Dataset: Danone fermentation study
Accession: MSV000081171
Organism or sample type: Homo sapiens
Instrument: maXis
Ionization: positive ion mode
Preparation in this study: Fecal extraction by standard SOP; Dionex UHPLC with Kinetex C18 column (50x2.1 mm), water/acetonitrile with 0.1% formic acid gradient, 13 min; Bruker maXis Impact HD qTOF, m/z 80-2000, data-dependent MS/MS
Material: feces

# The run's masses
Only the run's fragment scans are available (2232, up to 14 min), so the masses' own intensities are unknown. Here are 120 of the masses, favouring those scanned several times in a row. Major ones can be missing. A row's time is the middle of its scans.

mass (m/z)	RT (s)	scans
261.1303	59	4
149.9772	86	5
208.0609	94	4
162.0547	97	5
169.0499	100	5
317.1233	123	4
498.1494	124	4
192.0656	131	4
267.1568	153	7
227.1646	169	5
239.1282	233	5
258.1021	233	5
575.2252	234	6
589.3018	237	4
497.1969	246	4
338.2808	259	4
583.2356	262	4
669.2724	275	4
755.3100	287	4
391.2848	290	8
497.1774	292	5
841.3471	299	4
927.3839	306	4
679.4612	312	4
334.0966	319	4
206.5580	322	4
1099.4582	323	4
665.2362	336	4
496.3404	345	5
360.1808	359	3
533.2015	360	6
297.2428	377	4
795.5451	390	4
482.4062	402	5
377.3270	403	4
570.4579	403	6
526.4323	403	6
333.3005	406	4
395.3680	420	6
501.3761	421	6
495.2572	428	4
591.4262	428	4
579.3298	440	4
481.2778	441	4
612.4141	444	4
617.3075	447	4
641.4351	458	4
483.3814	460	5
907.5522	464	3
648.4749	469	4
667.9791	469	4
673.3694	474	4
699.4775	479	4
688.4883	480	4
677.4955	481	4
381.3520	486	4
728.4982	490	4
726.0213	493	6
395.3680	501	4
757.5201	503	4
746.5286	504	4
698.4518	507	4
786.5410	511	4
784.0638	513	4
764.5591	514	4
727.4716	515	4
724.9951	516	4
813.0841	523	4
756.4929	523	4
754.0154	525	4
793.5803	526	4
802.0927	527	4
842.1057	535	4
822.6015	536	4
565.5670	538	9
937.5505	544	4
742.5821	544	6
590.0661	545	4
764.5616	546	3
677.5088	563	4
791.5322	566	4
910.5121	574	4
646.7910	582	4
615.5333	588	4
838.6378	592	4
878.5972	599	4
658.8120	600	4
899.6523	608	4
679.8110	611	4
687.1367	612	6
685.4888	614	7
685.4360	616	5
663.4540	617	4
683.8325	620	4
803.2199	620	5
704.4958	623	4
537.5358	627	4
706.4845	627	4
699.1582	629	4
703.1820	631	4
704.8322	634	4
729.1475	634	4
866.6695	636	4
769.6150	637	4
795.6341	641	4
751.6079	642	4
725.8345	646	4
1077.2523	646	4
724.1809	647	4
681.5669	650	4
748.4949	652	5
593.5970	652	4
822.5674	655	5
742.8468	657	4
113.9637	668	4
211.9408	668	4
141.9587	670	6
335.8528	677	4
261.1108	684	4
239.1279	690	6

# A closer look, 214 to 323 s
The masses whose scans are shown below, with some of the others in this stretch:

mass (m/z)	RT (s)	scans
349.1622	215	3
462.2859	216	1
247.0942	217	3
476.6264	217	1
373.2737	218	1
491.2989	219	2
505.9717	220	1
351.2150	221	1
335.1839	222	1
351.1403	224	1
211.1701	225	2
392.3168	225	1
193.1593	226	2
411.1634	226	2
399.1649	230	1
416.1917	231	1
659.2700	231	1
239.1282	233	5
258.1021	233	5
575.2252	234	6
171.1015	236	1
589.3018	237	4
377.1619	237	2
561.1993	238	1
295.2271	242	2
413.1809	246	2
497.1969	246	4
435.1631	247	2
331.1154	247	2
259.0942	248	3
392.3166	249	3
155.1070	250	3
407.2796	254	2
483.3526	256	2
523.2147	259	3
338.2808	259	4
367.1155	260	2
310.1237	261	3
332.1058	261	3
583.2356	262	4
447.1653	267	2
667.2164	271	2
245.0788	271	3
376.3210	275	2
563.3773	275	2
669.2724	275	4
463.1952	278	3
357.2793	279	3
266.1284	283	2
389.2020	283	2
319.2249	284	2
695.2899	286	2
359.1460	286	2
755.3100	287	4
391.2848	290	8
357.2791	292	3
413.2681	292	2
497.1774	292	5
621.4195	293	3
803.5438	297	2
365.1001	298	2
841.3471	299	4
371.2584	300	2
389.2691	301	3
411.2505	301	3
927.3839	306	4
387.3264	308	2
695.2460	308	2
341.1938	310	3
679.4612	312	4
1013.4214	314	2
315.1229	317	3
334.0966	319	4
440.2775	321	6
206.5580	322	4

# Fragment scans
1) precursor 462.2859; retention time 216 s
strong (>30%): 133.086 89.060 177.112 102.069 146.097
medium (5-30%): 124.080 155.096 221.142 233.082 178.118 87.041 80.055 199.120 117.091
Best ion formula, uncertain: C26H40NO6+.
Annotated peaks: 233.082 C13H13O4+; 146.097 C10H12N+; 117.091 C6H13O2+

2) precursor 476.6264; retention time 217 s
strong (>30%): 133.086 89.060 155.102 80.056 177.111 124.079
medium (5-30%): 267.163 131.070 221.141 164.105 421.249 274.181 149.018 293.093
Small ions: 133.086 C6H13O3+, 131.070 C6H11O3+, 89.060 C4H9O2+.

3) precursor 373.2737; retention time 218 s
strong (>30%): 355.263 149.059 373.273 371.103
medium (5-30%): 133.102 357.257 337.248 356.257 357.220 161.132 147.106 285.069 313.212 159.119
Ion formula C24H37O3+; adduct and structure open.

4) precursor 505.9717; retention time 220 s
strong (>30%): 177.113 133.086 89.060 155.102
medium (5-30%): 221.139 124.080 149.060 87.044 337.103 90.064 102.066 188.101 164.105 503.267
Small ions: 133.086 C6H13O3+, 102.066 C3H8N3O+, 89.060 C4H9O2+, 87.044 C4H7O2+.

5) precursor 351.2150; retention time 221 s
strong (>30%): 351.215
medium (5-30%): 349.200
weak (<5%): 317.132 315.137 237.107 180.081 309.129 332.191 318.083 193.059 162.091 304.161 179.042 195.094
Best ion formula, uncertain: C20H31O5+. A better scan would help confirm this.

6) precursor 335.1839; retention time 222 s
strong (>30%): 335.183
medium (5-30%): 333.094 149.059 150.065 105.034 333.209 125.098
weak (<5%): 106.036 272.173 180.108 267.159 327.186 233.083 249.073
No confident match or formula.

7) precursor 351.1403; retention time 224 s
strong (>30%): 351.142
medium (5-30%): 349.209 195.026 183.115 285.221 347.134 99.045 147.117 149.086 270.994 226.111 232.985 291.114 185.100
Small ions: 147.117 C11H15+.

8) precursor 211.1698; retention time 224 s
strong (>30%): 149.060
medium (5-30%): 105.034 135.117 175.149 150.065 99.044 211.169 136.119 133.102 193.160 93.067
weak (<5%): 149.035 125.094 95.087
C13H23O2+; most likely C13H22O2 as [M+H]+. No structure assigned. Some main peaks are unassigned, so the spectrum may be mixed.

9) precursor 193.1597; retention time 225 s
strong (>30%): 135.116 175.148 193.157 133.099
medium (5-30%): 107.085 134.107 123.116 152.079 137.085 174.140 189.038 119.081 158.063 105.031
Appears at about the same time as scan 8, and the two masses fit one molecule, C13H22O2, as [M+H]+ there and [M+H-H2O]+ here. That would make the ion C13H21O+.
Annotated peaks: 193.157 C13H21O+ (precursor); 175.148 C13H19+ (H2O lost); 135.116 C10H15+ (C3H6O lost); 123.116 C9H15+ (C4H6O lost); 107.085 C8H11+ (C5H10O lost)
Candidates for C13H20O [M+H]+, with the chance of each: 1-(3-methyl-6-prop-1-en-2-ylcyclohex-2-en-1-yl)propan-2-one, C=C(C)C1CCC(C)=CC1CC(C)=O, p=0.07; CC(=O)CCC1=C(C)C=CCC1(C)C, p=0.06; not listed, p=0.87

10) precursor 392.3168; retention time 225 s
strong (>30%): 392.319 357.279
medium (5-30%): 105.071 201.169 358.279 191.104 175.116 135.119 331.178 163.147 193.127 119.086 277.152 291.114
Ranked ion formulas (unconfirmed): C24H42NO3+, score 0.17. Precursor loses H2O + NH3 to 357.279. Small ions: 119.086 C9H11+.

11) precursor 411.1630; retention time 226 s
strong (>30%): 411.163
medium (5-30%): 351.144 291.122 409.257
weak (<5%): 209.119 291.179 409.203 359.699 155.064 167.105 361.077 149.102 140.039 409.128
Best ion formula, uncertain: C18H28NaO9+.

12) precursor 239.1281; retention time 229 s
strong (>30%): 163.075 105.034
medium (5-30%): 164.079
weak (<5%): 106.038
C13H19O4+; most likely C13H18O4 as [M+H]+. No structure assigned. Likely class: Benzene and substituted derivatives.
Annotated peaks: 163.075 C10H11O2+ (C3H8O2 lost); 105.034 C7H5O+

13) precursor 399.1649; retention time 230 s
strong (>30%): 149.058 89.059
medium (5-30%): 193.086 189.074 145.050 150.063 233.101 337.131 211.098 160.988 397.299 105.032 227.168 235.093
Best ion formula, uncertain: C19H27O9+. A better scan would help confirm this.

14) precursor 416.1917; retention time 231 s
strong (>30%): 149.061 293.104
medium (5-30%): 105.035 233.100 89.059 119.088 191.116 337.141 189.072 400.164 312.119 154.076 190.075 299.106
Best ion formula, uncertain: C20H26N5O5+. A better scan would help confirm this.

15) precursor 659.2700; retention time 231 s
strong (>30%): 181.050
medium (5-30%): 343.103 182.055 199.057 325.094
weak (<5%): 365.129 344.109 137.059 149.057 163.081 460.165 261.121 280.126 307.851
Best ion formula, uncertain: C34H43O13+.
Annotated peaks: 365.129 C11H25O13+; 343.103 C15H19O9+; 181.050 C9H9O4+; 137.059 C8H9O2+

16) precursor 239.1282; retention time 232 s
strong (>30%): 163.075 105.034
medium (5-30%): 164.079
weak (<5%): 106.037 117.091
C13H19O4+; most likely C13H18O4 as [M+H]+. No structure assigned. Likely class: Benzene and substituted derivatives.
Annotated peaks: 163.075 C10H11O2+ (C3H8O2 lost); 105.034 C7H5O+

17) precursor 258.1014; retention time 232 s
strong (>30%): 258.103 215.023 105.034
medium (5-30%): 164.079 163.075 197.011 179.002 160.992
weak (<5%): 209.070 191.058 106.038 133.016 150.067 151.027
Likely calcium adduct ion: CaC10H20NO4+.

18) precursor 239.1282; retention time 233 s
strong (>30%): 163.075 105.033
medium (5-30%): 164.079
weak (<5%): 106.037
C13H19O4+; most likely C13H18O4 as [M+H]+. No structure assigned. Likely class: Benzene and substituted derivatives.
Annotated peaks: 163.075 C10H11O2+ (C3H8O2 lost); 105.033 C7H5O+

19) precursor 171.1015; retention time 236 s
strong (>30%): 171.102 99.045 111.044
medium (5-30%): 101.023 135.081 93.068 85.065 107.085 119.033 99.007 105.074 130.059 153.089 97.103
Ion formula C9H15O3+; adduct and structure open. A better scan would help confirm this.

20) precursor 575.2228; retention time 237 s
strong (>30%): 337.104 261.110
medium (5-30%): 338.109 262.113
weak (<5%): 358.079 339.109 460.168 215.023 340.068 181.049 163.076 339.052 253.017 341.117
Best ion formula, uncertain: C31H36NaO9+.
Annotated peaks: 339.109 C16H19O8+; 337.104 C18H18NaO5+; 261.110 C13H18NaO4+

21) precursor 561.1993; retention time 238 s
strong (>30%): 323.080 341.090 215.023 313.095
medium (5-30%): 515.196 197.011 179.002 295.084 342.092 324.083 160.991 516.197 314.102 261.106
Best ion formula, uncertain: C29H29F4N2O5+. A better scan would help confirm this.
Annotated peaks: 515.196 C28H27F4N2O3+ (CH2O2 lost); 314.102 C12H16F4NO4+; 295.084 C17H13NO4+•; 215.023 C8H6FNO5+•; 179.002 C5H3F2NO4+•; 160.991 C5HF2NO3+•

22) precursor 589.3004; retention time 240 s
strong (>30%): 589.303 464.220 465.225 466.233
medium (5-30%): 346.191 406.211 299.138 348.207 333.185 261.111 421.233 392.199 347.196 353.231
C33H41N4O6+; most likely C33H40N4O6 as [M+H]+. No structure assigned. Likely class: Tetrapyrroles and derivatives.
Annotated peaks: 589.303 C33H41N4O6+ (precursor); 466.233 C26H32N3O5+; 465.225 C26H31N3O5+•; 421.233 C22H33N2O6+; 406.211 C21H30N2O6+•; 353.231 C18H31N3O4+•; 348.207 C22H26N3O+; 346.191 C22H24N3O+; 333.185 C23H25O2+; 299.138 C14H21NO6+•; 261.111 C13H15N3O3+•
Candidates for C33H40N4O6 [M+H]+, with the chance of each: CC=C1C(=CC2=NC(=Cc3[nH]c(CC4NC(=O)C(CC)=C4C)c(C)c3CCC(=O)O)C(CCC(=O)O)=C2C)NC(=O)C1C (in silico), p=0.13; not listed, p=0.87

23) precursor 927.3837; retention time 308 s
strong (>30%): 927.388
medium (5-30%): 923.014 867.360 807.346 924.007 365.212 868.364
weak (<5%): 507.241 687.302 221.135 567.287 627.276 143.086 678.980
Precursor loses C2H4O2 to 867.360. Small ions: 143.086 C11H11+.

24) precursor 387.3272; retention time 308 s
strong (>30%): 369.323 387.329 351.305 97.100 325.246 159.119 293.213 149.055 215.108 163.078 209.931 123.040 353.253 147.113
Small ions: 147.113 C6H15N2O2+.

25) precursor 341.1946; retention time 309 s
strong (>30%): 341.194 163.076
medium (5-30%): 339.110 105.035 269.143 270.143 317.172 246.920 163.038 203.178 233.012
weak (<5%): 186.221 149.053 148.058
Best ion formula, uncertain: C18H29O6+. A better scan would help confirm this.

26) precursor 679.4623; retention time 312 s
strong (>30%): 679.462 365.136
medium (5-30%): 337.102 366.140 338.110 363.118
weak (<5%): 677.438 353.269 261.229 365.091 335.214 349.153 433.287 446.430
Best ion formula, uncertain: C33H68NaO12+. Another ion of the same compound would help confirm this.

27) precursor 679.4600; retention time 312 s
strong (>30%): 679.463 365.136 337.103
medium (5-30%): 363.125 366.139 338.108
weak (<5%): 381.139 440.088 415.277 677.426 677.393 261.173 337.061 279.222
Best ion formula, uncertain: C33H68NaO12+. Another ion of the same compound would help confirm this.

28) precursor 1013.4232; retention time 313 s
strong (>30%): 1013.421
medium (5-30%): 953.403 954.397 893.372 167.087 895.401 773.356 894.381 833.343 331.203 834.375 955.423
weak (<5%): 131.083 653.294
Best ion formula, uncertain: C46H70NaO23+. A better scan would help confirm this.
Annotated peaks: 1013.421 C46H70NaO23+ (precursor); 834.375 C35H62O22+•; 773.356 C35H58NaO17+; 653.294 C34H46NaO11+; 331.203 C22H28NaO+

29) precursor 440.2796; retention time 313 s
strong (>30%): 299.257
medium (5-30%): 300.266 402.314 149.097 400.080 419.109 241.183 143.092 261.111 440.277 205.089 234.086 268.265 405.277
Best ion formula, uncertain: C27H38NO4+.

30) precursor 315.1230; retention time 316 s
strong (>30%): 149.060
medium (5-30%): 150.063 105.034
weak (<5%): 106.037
Tentatively Diethylene glycol dibenzoate, O=C(OCCOCCOC(=O)c1ccccc1)c1ccccc1 (C18H18O5, [M+H]+).
Annotated peaks: 149.060 C9H9O2+; 105.034 C7H5O+
Candidates for C18H18O5 [M+H]+, with the chance of each: Diethylene glycol dibenzoate, O=C(OCCOCCOC(=O)c1ccccc1)c1ccccc1, p=0.62; not listed, p=0.38

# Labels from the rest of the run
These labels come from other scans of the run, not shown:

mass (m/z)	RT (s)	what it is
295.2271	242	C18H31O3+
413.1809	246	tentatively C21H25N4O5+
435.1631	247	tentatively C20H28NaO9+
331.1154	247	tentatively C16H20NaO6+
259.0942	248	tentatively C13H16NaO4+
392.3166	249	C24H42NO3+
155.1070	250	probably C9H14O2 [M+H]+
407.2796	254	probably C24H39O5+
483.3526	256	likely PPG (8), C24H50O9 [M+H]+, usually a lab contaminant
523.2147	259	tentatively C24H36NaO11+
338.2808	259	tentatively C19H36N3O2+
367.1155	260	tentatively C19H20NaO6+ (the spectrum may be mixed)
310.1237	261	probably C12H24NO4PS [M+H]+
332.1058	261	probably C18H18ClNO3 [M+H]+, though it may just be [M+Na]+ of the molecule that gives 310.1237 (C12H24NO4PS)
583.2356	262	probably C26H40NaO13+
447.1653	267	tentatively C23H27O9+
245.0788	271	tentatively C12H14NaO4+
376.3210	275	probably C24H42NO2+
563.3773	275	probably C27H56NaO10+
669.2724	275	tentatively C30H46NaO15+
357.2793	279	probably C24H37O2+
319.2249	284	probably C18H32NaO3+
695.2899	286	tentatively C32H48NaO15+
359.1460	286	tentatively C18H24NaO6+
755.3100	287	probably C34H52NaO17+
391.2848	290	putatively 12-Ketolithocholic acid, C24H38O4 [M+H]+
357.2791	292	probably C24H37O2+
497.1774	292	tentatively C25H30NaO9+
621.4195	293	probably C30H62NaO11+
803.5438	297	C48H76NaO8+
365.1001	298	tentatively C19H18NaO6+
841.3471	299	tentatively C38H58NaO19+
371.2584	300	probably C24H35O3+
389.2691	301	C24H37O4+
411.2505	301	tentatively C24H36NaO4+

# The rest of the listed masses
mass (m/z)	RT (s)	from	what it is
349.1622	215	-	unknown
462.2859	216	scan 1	tentatively C26H40NO6+
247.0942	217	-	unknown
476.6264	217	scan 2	unknown
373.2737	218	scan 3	probably C24H37O3+
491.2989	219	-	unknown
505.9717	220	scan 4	unknown
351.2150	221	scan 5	tentatively C20H31O5+
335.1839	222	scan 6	unknown
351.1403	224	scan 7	unknown
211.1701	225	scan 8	probably C13H22O2 [M+H]+ (the spectrum may be mixed)
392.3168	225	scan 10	unknown
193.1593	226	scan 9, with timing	probably [M+H-H2O]+ of the molecule that gives 211.1701 (C13H22O2)
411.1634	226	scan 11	tentatively C18H28NaO9+
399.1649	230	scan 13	tentatively C19H27O9+
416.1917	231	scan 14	tentatively C20H26N5O5+
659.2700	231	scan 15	tentatively C34H43O13+
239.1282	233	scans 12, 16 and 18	probably C13H18O4 [M+H]+
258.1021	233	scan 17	probably a calcium adduct ion
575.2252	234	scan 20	tentatively C31H36NaO9+
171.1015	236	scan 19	probably C9H15O3+
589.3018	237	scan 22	probably C33H40N4O6 [M+H]+
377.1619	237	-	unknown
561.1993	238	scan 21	tentatively C29H29F4N2O5+
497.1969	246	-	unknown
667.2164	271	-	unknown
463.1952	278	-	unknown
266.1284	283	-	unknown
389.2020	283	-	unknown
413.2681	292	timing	probably [M+Na]+ of the molecule that gives 391.2848 (putatively 12-Ketolithocholic acid)
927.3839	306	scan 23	unknown
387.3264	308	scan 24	unknown
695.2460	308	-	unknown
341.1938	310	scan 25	tentatively C18H29O6+
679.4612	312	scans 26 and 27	tentatively C33H68NaO12+
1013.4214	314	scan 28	tentatively C46H70NaO23+
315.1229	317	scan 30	tentatively Diethylene glycol dibenzoate, C18H18O5 [M+H]+, usually a lab contaminant
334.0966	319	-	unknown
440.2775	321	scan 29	tentatively C27H38NO4+
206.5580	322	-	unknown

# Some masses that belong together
- At 225 s, 2 masses probably come from one molecule, C13H22O2: 211.1701 [M+H]+ and 193.1593 [M+H-H2O]+.
- At 290 s, 2 masses probably come from one molecule, putatively 12-Ketolithocholic acid (C24H38O4): 391.2848 [M+H]+ and 413.2681 [M+Na]+.